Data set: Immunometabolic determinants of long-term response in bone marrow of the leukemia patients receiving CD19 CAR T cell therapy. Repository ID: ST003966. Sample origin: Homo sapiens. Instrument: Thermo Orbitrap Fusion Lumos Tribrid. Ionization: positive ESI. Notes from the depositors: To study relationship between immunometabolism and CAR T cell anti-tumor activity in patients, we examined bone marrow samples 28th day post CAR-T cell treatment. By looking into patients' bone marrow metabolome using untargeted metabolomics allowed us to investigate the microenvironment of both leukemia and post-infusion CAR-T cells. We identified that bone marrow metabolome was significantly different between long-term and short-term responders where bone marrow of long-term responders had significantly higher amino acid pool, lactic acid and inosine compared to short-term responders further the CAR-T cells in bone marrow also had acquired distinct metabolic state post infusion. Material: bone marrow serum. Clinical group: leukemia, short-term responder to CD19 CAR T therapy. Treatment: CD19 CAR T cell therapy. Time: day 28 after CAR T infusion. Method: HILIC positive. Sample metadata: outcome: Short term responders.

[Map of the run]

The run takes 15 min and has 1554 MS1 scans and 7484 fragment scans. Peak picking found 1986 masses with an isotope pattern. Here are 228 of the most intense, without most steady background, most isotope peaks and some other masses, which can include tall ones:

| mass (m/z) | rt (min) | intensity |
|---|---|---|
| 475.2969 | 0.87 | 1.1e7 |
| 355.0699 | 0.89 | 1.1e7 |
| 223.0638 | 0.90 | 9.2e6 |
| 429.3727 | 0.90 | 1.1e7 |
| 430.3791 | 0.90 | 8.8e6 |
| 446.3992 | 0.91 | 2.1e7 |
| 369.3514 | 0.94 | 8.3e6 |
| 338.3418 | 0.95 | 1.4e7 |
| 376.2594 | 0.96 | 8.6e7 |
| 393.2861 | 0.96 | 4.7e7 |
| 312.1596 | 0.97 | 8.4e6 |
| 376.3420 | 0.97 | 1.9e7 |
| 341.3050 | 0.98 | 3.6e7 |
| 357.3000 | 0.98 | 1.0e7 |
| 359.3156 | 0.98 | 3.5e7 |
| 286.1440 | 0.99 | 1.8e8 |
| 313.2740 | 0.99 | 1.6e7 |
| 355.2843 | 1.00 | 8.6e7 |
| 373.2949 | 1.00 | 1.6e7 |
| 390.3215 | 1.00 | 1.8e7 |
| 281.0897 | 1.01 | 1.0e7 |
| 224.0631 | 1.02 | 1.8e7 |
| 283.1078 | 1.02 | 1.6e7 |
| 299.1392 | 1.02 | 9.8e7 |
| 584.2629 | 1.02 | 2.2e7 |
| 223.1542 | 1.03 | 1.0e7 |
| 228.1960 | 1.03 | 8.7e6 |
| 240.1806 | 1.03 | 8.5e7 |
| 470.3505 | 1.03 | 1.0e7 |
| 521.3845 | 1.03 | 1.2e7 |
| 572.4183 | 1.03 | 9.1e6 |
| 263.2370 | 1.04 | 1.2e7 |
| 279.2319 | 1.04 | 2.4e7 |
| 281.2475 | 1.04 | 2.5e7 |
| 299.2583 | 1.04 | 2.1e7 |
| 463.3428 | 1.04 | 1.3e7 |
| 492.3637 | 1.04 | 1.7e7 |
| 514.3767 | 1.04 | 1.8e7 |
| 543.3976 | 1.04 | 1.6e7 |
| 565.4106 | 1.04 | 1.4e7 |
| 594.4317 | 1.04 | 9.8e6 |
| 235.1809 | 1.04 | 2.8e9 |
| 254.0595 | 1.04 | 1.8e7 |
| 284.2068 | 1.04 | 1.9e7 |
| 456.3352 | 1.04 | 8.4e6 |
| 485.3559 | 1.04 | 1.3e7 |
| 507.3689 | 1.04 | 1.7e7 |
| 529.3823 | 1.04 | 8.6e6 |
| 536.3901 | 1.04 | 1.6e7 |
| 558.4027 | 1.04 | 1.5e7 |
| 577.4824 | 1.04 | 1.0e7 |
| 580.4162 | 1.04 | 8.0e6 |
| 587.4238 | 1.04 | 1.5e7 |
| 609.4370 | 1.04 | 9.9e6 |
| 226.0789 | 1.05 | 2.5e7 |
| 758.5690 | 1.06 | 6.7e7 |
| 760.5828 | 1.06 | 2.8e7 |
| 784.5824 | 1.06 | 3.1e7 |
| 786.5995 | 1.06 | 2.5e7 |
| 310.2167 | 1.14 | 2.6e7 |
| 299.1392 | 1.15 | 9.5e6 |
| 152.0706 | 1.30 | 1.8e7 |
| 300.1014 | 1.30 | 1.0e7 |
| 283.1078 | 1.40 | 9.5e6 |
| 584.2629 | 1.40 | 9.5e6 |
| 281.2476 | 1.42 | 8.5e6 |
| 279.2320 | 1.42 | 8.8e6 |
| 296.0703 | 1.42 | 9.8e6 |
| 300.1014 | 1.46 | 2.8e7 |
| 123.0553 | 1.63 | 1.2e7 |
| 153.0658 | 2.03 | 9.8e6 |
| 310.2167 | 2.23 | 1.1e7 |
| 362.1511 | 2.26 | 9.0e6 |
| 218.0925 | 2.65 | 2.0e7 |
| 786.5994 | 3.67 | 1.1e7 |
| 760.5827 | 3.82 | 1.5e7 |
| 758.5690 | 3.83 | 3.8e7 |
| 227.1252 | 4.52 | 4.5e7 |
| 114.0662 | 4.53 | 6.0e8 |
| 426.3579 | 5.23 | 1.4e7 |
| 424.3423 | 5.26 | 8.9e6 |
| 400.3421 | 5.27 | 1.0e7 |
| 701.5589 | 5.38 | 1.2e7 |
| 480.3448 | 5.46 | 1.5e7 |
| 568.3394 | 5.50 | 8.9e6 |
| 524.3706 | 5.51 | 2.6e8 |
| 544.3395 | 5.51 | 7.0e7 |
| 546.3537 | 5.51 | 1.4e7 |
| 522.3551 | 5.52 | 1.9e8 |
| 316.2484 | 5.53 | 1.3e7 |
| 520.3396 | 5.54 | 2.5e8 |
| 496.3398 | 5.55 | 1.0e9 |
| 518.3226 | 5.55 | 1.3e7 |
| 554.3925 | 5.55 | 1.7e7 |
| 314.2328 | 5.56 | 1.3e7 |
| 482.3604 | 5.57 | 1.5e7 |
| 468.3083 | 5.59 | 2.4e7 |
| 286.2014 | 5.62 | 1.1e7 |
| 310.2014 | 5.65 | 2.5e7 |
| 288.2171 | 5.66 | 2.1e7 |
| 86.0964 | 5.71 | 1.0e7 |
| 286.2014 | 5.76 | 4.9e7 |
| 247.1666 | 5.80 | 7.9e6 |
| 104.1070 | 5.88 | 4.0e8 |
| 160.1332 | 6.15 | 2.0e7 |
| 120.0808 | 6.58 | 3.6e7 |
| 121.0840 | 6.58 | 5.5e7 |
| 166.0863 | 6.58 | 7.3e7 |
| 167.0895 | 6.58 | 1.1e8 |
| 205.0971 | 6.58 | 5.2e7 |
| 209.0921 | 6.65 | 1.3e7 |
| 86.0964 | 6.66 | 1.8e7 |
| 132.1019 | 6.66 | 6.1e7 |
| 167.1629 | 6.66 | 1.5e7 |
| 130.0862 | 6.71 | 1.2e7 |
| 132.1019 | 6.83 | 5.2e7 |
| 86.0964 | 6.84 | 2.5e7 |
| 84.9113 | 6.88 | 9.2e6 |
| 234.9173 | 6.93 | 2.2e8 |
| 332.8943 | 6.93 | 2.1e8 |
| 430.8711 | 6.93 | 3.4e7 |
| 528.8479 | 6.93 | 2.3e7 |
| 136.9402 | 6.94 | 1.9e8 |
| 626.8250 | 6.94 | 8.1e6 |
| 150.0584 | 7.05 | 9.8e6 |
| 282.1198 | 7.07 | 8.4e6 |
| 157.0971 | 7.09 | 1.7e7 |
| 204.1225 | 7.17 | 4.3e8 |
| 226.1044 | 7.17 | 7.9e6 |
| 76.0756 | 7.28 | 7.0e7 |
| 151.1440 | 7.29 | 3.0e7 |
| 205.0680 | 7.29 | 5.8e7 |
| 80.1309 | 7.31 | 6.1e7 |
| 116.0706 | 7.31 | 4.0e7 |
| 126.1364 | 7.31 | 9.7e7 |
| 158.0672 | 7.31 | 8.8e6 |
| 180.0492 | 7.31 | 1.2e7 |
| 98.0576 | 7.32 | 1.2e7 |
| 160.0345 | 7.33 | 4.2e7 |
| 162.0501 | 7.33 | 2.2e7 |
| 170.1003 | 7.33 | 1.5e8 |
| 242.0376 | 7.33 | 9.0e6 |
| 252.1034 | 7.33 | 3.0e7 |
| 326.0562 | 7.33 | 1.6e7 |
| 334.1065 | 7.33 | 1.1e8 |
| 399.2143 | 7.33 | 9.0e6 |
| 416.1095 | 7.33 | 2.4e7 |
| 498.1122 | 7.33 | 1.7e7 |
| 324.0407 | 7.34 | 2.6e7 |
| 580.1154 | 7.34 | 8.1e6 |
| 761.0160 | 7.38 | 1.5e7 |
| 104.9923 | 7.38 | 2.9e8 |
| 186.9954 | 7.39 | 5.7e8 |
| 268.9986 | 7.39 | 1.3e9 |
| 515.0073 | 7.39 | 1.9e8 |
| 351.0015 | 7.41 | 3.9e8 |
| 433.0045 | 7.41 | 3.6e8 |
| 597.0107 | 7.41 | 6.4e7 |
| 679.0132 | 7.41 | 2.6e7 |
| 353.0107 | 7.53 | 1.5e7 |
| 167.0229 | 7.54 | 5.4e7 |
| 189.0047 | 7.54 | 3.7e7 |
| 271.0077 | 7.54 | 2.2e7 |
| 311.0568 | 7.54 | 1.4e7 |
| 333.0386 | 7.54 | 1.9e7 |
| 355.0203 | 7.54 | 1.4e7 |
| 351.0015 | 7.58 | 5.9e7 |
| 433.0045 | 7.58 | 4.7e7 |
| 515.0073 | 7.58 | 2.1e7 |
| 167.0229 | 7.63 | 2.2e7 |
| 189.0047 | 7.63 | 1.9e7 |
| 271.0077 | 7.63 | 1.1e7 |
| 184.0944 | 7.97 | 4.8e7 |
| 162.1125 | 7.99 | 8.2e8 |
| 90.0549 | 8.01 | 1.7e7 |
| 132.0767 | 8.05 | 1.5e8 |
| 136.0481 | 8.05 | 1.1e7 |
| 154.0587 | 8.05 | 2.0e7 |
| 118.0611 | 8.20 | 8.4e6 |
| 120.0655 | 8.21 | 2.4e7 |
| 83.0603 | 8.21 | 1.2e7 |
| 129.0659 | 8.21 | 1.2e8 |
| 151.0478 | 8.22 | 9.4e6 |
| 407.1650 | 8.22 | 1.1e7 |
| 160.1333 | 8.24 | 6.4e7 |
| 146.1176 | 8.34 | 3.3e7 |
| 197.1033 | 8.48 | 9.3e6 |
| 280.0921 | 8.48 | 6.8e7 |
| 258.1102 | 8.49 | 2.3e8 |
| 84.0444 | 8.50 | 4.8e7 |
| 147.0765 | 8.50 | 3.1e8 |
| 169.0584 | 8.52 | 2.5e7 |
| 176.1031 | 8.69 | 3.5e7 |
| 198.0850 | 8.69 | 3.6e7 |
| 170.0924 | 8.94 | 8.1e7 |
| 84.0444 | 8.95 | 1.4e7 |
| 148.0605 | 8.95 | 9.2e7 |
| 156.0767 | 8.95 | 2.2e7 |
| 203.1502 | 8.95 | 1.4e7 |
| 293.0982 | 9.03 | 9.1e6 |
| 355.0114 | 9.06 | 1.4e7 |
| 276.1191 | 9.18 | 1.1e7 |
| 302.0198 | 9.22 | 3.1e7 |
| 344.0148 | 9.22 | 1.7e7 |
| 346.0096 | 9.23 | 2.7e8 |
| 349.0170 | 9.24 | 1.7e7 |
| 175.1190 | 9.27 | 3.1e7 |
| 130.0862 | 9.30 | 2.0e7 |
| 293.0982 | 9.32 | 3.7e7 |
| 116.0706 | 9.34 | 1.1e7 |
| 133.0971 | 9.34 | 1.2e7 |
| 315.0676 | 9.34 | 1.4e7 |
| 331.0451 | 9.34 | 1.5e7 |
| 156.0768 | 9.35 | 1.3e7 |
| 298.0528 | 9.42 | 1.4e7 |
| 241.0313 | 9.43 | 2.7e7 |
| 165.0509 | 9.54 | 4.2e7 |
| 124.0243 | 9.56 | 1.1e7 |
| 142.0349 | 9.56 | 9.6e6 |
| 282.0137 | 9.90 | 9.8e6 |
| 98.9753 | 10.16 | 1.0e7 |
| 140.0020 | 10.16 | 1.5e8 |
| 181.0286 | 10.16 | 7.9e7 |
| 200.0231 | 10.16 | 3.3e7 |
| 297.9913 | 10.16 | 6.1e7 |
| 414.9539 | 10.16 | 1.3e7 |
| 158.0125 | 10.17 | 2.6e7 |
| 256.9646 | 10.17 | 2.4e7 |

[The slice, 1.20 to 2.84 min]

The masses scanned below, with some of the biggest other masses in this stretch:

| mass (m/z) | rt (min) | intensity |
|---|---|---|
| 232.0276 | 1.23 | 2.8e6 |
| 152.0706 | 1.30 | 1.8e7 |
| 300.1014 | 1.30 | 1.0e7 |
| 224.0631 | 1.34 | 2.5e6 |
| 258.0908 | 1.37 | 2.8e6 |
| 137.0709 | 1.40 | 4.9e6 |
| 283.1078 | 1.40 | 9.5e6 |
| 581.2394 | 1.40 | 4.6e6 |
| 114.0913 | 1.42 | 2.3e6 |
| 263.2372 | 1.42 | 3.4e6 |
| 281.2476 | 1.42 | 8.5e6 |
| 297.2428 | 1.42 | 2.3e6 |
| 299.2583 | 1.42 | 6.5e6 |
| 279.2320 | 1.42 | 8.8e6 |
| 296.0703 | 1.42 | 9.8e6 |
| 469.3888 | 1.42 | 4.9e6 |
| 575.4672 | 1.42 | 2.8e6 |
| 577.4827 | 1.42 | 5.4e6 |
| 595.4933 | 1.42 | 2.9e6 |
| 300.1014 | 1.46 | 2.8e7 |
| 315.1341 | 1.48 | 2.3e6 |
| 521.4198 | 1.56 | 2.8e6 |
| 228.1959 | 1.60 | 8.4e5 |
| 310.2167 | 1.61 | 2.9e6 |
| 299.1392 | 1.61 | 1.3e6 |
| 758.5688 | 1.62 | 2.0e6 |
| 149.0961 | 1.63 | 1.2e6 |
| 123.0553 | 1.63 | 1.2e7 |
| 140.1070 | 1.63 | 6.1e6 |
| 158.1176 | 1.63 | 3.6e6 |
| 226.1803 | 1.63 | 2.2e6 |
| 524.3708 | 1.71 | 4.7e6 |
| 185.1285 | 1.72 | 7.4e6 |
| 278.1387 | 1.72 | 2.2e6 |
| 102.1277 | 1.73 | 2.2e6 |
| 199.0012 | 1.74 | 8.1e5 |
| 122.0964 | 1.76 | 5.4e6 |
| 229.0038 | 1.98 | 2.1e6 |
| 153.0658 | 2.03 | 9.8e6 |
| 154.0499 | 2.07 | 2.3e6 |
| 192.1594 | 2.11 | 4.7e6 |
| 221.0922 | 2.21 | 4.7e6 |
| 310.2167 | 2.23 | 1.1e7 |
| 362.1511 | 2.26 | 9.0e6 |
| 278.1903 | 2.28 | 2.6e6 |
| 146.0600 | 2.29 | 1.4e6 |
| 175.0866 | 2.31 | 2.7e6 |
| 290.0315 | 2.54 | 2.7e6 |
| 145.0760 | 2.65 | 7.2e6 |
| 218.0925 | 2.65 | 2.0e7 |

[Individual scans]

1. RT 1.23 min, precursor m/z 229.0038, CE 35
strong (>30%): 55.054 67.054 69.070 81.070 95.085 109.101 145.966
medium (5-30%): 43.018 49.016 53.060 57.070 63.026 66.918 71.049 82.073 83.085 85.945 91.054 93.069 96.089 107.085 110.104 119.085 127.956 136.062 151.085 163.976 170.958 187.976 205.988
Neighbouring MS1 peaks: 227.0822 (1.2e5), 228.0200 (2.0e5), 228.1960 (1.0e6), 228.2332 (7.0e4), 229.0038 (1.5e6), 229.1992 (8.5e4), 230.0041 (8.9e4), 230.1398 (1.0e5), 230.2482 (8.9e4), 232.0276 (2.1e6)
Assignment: Unknown.

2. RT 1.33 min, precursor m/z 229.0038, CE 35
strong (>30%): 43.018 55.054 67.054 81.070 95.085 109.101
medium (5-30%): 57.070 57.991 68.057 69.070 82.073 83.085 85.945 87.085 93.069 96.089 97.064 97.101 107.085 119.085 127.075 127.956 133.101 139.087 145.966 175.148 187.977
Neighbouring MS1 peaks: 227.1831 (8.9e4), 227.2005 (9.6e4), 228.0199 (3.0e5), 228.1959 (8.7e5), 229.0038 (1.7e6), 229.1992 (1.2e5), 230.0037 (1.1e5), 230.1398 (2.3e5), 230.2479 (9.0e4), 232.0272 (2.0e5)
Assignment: No annotation.

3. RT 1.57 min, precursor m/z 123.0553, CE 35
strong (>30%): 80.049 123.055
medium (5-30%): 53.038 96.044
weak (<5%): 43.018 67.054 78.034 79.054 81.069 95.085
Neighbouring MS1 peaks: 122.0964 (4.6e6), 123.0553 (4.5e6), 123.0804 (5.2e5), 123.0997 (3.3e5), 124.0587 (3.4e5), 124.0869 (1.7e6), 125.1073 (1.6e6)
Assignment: Level 2: Nicotinamide | C6H6N2O | [M+H]+ | NC(=O)c1cccnc1 Isomers are not excluded.
Peaks:
m/z 53.038 C4H5+ (loss of C2H2N2O)
m/z 78.034 C5H4N+ (loss of CH3NO)
m/z 80.049 C5H6N+ (loss of HNCO)
m/z 96.044 C5H6NO+ (loss of HCN)
m/z 123.055 precursor

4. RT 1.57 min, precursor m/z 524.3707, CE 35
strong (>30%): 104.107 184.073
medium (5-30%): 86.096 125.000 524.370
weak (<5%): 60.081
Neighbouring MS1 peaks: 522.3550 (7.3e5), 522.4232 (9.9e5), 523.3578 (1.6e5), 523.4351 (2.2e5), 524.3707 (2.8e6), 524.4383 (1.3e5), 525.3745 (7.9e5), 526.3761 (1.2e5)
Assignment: Lipid: LPC 18:0 (C26H54NO7P, [M+H]+). Branching and the place of the chain on the backbone are not determined.
Peaks:
m/z 86.096 C5H12N+
m/z 104.107 C5H14NO+
m/z 125.000 C2H6O4P+
m/z 184.073 C5H15NO4P+
m/z 524.370 precursor

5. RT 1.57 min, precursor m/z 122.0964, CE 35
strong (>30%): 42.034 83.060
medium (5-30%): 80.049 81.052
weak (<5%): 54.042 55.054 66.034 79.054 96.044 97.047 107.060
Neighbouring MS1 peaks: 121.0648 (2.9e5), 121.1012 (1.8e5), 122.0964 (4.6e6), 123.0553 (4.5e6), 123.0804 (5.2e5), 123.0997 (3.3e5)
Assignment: C8H12N+; most likely C8H11N as [M+H]+. No structure assigned. Estimated probability 0.93.
Candidates for C8H11N [M+H]+, with the chance of each:
0.09 Phenethylamine, NCCc1ccccc1
0.04 2,6-Xylidine, Cc1cccc(C)c1N
0.87 none of these
Peaks:
m/z 42.034 C2H4N+ (loss of C6H8)
m/z 66.034 C4H4N+ (loss of C4H8)
m/z 80.049 C5H6N+ (loss of C3H6)

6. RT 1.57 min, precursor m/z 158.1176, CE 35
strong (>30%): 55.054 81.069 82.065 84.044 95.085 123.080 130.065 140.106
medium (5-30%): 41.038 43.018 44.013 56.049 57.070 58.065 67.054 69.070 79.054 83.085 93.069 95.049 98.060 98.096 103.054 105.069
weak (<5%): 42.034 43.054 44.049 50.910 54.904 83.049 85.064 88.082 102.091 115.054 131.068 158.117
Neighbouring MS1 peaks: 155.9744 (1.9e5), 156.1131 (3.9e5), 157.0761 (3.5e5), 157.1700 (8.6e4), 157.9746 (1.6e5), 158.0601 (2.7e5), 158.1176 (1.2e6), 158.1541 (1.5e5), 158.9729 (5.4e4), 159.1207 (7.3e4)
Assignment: C8H16NO2+; most likely C8H15NO2 as [M+H]+. No structure assigned. Estimated probability 0.77.
Peaks:
m/z 41.038 C3H5+
m/z 43.018 C2H3O+
m/z 44.013 CH2NO+
m/z 55.054 C4H7+
m/z 56.049 C3H6N+
m/z 57.070 C4H9+
m/z 58.065 C3H8N+
m/z 67.054 C5H7+ (loss of C3H9NO2)
m/z 69.070 C5H9+ (loss of C3H7NO2)
m/z 79.054 C6H7+
m/z 81.069 C6H9+ (loss of C2H7NO2)
m/z 82.065 C5H8N+ (loss of C3H8O2)
m/z 83.049 C5H7O+ (loss of C3H9NO)
m/z 83.085 C6H11+ (loss of C2H5NO2)
m/z 84.044 C4H6NO+ (loss of C4H10O)
m/z 93.069 C7H9+
m/z 95.049 C6H7O+
m/z 95.085 C7H11+ (loss of CH5NO2)
m/z 98.060 C5H8NO+ (loss of C3H8O)
m/z 98.096 C6H12N+ (loss of C2H4O2)
m/z 105.069 C8H9+ (loss of 2 H2O + NH3)
m/z 123.080 C8H11O+ (loss of H2O + NH3)
m/z 140.106 C8H14NO+ (loss of H2O)
m/z 158.117 precursor

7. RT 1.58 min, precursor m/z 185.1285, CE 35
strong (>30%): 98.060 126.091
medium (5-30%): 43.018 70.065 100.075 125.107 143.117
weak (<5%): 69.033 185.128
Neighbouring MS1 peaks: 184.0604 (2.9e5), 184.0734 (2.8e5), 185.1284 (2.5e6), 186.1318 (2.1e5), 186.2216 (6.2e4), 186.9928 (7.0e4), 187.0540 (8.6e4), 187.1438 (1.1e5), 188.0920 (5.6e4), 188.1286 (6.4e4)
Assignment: The ion is C9H17N2O2+. Estimated probability 1.00. Likely class: Pyrrolidines.
Peaks:
m/z 43.018 C2H3O+
m/z 70.065 C4H8N+
m/z 98.060 C5H8NO+ (loss of C4H9NO)
m/z 100.075 C5H10NO+ (loss of C4H7NO)
m/z 125.107 C7H13N2+ (loss of C2H4O2)
m/z 126.091 C7H12NO+ (loss of C2H5NO)
m/z 143.117 C7H15N2O+ (loss of C2H2O)
m/z 185.128 precursor

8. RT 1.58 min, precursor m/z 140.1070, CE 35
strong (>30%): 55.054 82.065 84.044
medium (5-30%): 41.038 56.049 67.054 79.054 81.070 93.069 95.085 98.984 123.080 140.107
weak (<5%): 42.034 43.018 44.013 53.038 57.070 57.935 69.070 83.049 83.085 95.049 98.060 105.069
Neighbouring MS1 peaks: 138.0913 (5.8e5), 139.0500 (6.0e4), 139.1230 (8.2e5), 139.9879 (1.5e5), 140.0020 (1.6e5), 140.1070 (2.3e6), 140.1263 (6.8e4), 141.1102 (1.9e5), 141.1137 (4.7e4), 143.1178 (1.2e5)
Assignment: Comes out with scan 6, and the two masses fit one molecule, C8H15NO2, as [M+H]+ there and [M+H-H2O]+ here. So this ion is probably C8H14NO+.
Peaks:
m/z 41.038 C3H5+ (loss of C5H9NO)
m/z 55.054 C4H7+ (loss of C4H7NO)
m/z 56.049 C3H6N+ (loss of C5H8O)
m/z 67.054 C5H7+ (loss of C3H7NO)
m/z 69.070 C5H9+ (loss of C3H5NO)
m/z 79.054 C6H7+ (loss of C2H7NO)
m/z 81.070 C6H9+ (loss of C2H5NO)
m/z 82.065 C5H8N+ (loss of C3H6O)
m/z 84.044 C4H6NO+ (loss of C4H8)
m/z 93.069 C7H9+ (loss of CH5NO)
m/z 95.085 C7H11+ (loss of CH3NO)
m/z 123.080 C8H11O+ (loss of NH3)
m/z 140.107 precursor

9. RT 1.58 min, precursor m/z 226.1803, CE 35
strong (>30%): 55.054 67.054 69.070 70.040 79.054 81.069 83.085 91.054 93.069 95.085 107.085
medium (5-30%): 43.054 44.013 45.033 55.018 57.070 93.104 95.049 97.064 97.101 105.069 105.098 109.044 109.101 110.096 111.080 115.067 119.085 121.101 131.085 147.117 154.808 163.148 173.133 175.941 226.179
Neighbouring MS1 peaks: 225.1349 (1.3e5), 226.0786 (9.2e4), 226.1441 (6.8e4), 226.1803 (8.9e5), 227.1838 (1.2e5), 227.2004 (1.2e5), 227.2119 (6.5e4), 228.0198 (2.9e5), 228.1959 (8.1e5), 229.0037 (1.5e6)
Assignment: The ion is C13H24NO2+. Estimated probability 1.00.
Peaks:
m/z 43.054 C3H7+
m/z 44.013 CH2NO+
m/z 45.033 C2H5O+
m/z 55.018 C3H3O+
m/z 55.054 C4H7+
m/z 57.070 C4H9+
m/z 67.054 C5H7+
m/z 69.070 C5H9+
m/z 79.054 C6H7+
m/z 81.069 C6H9+
m/z 83.085 C6H11+
m/z 91.054 C7H7+
m/z 93.069 C7H9+
m/z 95.049 C6H7O+
m/z 95.085 C7H11+
m/z 97.064 C6H9O+
m/z 97.101 C7H13+
m/z 105.069 C8H9+
m/z 107.085 C8H11+
m/z 109.101 C8H13+
m/z 110.096 C7H12N+
m/z 111.080 C7H11O+
m/z 119.085 C9H11+
m/z 121.101 C9H13+
m/z 131.085 C10H11+
m/z 147.117 C11H15+
m/z 163.148 C12H19+ (loss of CH5NO2)
m/z 173.133 C13H17+ (loss of 2 H2O + NH3)
m/z 226.179 precursor

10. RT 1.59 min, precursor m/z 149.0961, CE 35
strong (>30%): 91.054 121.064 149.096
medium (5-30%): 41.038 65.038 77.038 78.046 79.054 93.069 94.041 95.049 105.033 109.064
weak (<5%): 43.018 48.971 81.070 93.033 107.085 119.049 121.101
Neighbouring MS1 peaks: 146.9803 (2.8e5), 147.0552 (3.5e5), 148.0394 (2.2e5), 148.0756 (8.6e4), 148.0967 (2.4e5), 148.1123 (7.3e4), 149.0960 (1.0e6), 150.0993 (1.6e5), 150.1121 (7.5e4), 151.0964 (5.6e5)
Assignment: The ion is C10H13O+. Estimated probability 1.00.
Peaks:
m/z 41.038 C3H5+
m/z 65.038 C5H5+ (loss of C5H8O)
m/z 77.038 C6H5+ (loss of C4H8O)
m/z 79.054 C6H7+ (loss of C4H6O)
m/z 91.054 C7H7+ (loss of C3H6O)
m/z 93.069 C7H9+ (loss of C3H4O)
m/z 94.041 C6H6O+•
m/z 95.049 C6H7O+ (loss of C4H6)
m/z 105.033 C7H5O+ (loss of C3H8)
m/z 107.085 C8H11+ (loss of C2H2O)
m/z 109.064 C7H9O+ (loss of C3H4)
m/z 121.064 C8H9O+ (loss of C2H4)
m/z 149.096 precursor

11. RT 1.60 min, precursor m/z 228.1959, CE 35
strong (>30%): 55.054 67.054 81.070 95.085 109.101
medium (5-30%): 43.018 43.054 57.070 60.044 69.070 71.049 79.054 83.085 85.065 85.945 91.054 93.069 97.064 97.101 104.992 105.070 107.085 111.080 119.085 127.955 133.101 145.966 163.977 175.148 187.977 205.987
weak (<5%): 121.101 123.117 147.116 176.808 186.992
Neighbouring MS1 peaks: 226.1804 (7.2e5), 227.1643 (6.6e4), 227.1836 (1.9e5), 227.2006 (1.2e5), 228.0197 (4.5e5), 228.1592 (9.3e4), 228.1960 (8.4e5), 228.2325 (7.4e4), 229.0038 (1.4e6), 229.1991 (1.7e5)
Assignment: The ion is C13H26NO2+. Estimated probability 1.00.
Peaks:
m/z 43.018 C2H3O+
m/z 43.054 C3H7+
m/z 55.054 C4H7+
m/z 57.070 C4H9+
m/z 60.044 C2H6NO+
m/z 67.054 C5H7+
m/z 69.070 C5H9+
m/z 71.049 C4H7O+
m/z 79.054 C6H7+
m/z 81.070 C6H9+
m/z 83.085 C6H11+
m/z 85.065 C5H9O+
m/z 91.054 C7H7+
m/z 93.069 C7H9+
m/z 95.085 C7H11+
m/z 97.064 C6H9O+
m/z 97.101 C7H13+
m/z 105.070 C8H9+
m/z 107.085 C8H11+
m/z 109.101 C8H13+
m/z 111.080 C7H11O+
m/z 119.085 C9H11+
m/z 121.101 C9H13+
m/z 123.117 C9H15+
m/z 133.101 C10H13+
m/z 147.116 C11H15+
m/z 175.148 C13H19+ (loss of 2 H2O + NH3)

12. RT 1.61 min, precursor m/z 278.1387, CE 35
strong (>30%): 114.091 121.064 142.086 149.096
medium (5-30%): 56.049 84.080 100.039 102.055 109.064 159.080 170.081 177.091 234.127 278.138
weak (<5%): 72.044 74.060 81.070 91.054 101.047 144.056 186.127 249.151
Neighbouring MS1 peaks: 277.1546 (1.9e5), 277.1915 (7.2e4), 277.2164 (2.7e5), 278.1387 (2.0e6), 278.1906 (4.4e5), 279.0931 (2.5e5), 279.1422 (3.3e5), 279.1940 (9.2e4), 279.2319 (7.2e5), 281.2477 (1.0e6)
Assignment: C15H20NO4+; most likely C15H19NO4 as [M+H]+. No structure assigned. Estimated probability 0.97. Likely class: Carboxylic acids and derivatives.
Peaks:
m/z 56.049 C3H6N+
m/z 84.080 C5H10N+
m/z 100.039 C4H6NO2+
m/z 102.055 C4H8NO2+
m/z 109.064 C7H9O+
m/z 114.091 C6H12NO+
m/z 121.064 C8H9O+
m/z 142.086 C7H12NO2+
m/z 149.096 C10H13O+
m/z 159.080 C11H11O+
m/z 170.081 C8H12NO3+
m/z 177.091 C11H13O2+
m/z 278.138 precursor

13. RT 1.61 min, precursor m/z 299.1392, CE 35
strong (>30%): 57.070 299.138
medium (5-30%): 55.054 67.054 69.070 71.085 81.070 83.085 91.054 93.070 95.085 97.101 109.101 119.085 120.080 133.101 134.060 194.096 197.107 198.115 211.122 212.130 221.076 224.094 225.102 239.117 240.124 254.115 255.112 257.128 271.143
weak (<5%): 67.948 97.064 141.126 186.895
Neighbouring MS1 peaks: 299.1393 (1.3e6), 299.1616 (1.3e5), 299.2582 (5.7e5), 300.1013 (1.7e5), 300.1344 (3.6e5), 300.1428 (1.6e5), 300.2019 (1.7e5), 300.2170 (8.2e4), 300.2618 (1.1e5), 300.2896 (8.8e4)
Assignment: C17H19N2O3+; most likely C17H18N2O3 as [M+H]+. No structure assigned. Estimated probability 0.92.
Peaks:
m/z 55.054 C4H7+
m/z 57.070 C4H9+
m/z 67.054 C5H7+
m/z 69.070 C5H9+
m/z 71.085 C5H11+
m/z 81.070 C6H9+
m/z 83.085 C6H11+
m/z 91.054 C7H7+
m/z 93.070 C7H9+
m/z 95.085 C7H11+
m/z 97.064 C6H9O+
m/z 97.101 C7H13+
m/z 109.101 C8H13+
m/z 119.085 C9H11+
m/z 120.080 C8H10N+
m/z 133.101 C10H13+
m/z 134.060 C8H8NO+
m/z 194.096 C14H12N+
m/z 197.107 C13H13N2+
m/z 198.115 C13H14N2+•
m/z 211.122 C14H15N2+ (loss of C3H4O3)
m/z 212.130 C14H16N2+•
m/z 224.094 C14H12N2O+•
m/z 225.102 C14H13N2O+ (loss of C3H6O2)
m/z 239.117 C15H15N2O+ (loss of C2H4O2)
m/z 240.124 C15H16N2O+•
m/z 255.112 C15H15N2O2+ (loss of C2H4O)
m/z 257.128 C15H17N2O2+ (loss of C2H2O)
m/z 271.143 C16H19N2O2+ (loss of CO)
m/z 299.138 precursor

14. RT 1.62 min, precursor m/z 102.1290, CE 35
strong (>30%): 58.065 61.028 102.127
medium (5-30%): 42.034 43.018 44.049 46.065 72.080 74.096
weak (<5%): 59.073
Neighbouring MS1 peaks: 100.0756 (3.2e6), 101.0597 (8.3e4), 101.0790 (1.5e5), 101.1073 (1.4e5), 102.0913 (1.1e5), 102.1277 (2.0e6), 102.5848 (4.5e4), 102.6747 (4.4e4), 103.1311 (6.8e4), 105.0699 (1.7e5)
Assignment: C6H16N+; most likely C6H15N as [M+H]+. No structure assigned. Estimated probability 0.84. Likely class: Organonitrogen compounds.
Candidates for C6H15N [M+H]+, with the chance of each:
0.30 hexylamine, CCCCCCN
0.04 Triethylamine, CCN(CC)CC
0.66 none of these
Peaks:
m/z 44.049 C2H6N+ (loss of C4H10)
m/z 46.065 C2H8N+ (loss of C4H8)
m/z 58.065 C3H8N+ (loss of C3H8)
m/z 72.080 C4H10N+ (loss of C2H6)
m/z 74.096 C4H12N+ (loss of C2H4)
m/z 102.127 precursor

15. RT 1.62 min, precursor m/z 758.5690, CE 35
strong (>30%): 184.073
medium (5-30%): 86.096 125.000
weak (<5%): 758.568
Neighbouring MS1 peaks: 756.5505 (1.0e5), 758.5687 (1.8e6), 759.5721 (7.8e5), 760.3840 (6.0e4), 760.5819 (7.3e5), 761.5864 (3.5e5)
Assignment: [M+H]+ of PC 34:2, C42H80NO8P. Estimated probability 0.98.
Peaks:
m/z 86.096 C5H12N+
m/z 125.000 C2H6O4P+
m/z 184.073 C5H15NO4P+
m/z 758.568 precursor

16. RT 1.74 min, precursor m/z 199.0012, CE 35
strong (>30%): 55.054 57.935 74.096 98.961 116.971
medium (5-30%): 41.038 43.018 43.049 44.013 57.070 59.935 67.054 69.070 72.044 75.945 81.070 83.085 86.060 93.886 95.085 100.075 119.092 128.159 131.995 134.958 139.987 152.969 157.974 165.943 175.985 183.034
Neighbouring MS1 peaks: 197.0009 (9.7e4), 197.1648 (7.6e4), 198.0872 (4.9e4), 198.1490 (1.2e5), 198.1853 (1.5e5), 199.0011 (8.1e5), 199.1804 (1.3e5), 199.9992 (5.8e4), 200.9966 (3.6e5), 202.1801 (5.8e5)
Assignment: Reads as inorganic or metal-containing ion. Estimated probability 0.80.

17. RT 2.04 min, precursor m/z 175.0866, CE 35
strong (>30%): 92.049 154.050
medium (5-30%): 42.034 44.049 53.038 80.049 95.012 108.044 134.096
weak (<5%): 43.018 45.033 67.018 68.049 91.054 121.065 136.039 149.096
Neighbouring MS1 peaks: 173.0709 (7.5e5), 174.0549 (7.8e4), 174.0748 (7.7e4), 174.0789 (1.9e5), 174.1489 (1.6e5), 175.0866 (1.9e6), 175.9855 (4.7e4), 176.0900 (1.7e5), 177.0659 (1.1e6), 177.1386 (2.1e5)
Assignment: C10H11N2O+; most likely C10H10N2O as [M+H]+. No structure assigned. This scan alone may not settle the call. Estimated probability 0.87.
Peaks:
m/z 42.034 C2H4N+
m/z 44.049 C2H6N+
m/z 53.038 C4H5+
m/z 67.018 C4H3O+
m/z 80.049 C5H6N+ (loss of C5H5NO)
m/z 92.049 C6H6N+ (loss of C4H5NO)
m/z 108.044 C6H6NO+ (loss of C4H5N)

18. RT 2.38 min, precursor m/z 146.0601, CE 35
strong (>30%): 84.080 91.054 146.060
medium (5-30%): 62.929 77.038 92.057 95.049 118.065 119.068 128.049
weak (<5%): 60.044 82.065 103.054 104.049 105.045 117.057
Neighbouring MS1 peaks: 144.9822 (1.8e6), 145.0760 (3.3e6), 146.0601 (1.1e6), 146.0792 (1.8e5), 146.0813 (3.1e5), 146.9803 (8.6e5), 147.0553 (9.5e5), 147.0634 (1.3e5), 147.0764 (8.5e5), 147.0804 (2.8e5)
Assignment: The ion is C9H8NO+.

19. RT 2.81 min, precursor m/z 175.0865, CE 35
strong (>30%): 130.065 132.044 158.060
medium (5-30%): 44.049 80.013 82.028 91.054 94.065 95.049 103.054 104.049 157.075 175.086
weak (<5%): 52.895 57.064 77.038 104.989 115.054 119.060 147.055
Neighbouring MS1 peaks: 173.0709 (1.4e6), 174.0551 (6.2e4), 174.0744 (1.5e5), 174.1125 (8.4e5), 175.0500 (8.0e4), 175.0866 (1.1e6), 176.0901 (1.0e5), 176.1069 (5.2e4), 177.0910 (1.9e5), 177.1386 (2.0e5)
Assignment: C10H11N2O+; most likely C10H10N2O as [M+H]+. No structure assigned. Estimated probability 0.93.
Peaks:
m/z 44.049 C2H6N+
m/z 77.038 C6H5+ (loss of C4H6N2O)
m/z 80.013 C4H2NO+ (loss of C6H9N)
m/z 82.028 C4H4NO+ (loss of C6H7N)
m/z 91.054 C7H7+ (loss of C3H4N2O)
m/z 94.065 C6H8N+ (loss of C4H3NO)
m/z 95.049 C6H7O+ (loss of C4H4N2)
m/z 103.054 C8H7+ (loss of C2H4N2O)
m/z 104.049 C7H6N+ (loss of C3H5NO)
m/z 130.065 C9H8N+ (loss of CH3NO)
m/z 132.044 C8H6NO+ (loss of C2H5N)
m/z 157.075 C10H9N2+ (loss of H2O)
m/z 158.060 C10H8NO+ (loss of NH3)
m/z 175.086 precursor

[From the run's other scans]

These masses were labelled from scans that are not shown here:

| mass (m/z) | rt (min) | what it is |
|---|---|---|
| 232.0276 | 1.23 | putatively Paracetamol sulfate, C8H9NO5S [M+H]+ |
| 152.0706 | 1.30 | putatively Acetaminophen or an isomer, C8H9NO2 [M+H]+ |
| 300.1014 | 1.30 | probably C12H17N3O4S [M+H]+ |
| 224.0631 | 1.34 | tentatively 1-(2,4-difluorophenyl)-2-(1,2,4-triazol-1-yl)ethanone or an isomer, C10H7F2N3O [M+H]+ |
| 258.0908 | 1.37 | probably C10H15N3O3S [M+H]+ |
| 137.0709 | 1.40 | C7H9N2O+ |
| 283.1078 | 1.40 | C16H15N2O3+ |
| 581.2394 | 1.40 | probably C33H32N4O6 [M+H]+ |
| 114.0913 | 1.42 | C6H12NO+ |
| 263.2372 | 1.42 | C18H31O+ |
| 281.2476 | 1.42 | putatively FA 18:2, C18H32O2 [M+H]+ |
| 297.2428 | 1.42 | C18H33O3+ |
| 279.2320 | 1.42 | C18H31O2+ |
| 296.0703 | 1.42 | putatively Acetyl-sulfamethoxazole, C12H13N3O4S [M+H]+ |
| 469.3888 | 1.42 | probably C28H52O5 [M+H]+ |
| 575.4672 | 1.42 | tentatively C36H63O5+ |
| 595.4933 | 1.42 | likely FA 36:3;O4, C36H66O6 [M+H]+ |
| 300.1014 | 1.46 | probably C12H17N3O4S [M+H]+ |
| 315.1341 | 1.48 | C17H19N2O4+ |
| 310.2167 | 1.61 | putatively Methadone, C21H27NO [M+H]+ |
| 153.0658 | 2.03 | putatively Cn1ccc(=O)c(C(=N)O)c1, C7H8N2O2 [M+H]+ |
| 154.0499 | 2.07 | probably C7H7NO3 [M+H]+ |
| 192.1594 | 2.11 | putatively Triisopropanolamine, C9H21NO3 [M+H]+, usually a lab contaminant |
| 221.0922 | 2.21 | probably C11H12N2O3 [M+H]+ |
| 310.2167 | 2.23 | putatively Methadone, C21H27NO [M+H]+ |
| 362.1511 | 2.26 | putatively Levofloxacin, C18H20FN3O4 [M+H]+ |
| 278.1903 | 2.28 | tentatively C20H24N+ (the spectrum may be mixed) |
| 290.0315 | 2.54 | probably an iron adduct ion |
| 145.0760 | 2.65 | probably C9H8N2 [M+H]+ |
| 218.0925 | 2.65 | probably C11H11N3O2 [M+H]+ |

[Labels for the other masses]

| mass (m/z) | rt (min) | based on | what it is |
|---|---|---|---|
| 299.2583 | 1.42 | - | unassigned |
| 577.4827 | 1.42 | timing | probably [M+H-H2O]+ of the molecule that gives 595.4933 (likely FA 36:3;O4) |
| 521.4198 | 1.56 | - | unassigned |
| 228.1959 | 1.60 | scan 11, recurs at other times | C13H26NO2+ (perhaps background, or a peak's tail) |
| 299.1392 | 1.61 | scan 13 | probably C17H18N2O3 [M+H]+ |
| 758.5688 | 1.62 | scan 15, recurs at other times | PC 34:2, C42H80NO8P [M+H]+ (perhaps background, or a peak's tail) |
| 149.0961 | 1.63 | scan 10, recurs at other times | C10H13O+ (perhaps background, or a peak's tail) |
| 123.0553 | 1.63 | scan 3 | putatively Nicotinamide, C6H6N2O [M+H]+ |
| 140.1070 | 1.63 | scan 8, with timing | probably [M+H-H2O]+ of the molecule that gives 158.1176 (C8H15NO2) |
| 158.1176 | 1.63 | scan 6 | probably C8H15NO2 [M+H]+ |
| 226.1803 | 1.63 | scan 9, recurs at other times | C13H24NO2+ (perhaps background, or a peak's tail) |
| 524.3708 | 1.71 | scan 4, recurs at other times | LPC 18:0, C26H54NO7P [M+H]+ (perhaps background, or a peak's tail) |
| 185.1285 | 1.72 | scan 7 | C9H17N2O2+ |
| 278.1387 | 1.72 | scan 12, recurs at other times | probably C15H19NO4 [M+H]+ (perhaps background, or a peak's tail) |
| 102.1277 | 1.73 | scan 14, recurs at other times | probably C6H15N [M+H]+ (perhaps background, or a peak's tail) |
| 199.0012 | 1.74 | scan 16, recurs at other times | probably an inorganic or metal-containing ion (perhaps background, or a peak's tail) |
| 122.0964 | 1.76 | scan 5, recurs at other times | probably C8H11N [M+H]+ (perhaps background, or a peak's tail) |
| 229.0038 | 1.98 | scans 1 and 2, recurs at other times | unassigned (perhaps background, or a peak's tail) |
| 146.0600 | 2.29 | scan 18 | probably C9H8NO+ |
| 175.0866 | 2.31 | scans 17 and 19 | probably C10H10N2O [M+H]+ |

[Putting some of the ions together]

- At 1.42 min, 2 masses probably come from one molecule, likely FA 36:3;O4 (C36H66O6): 595.4933 [M+H]+ and 577.4827 [M+H-H2O]+.
- At 1.63 min, 2 masses probably come from one molecule, C8H15NO2: 158.1176 [M+H]+ and 140.1070 [M+H-H2O]+.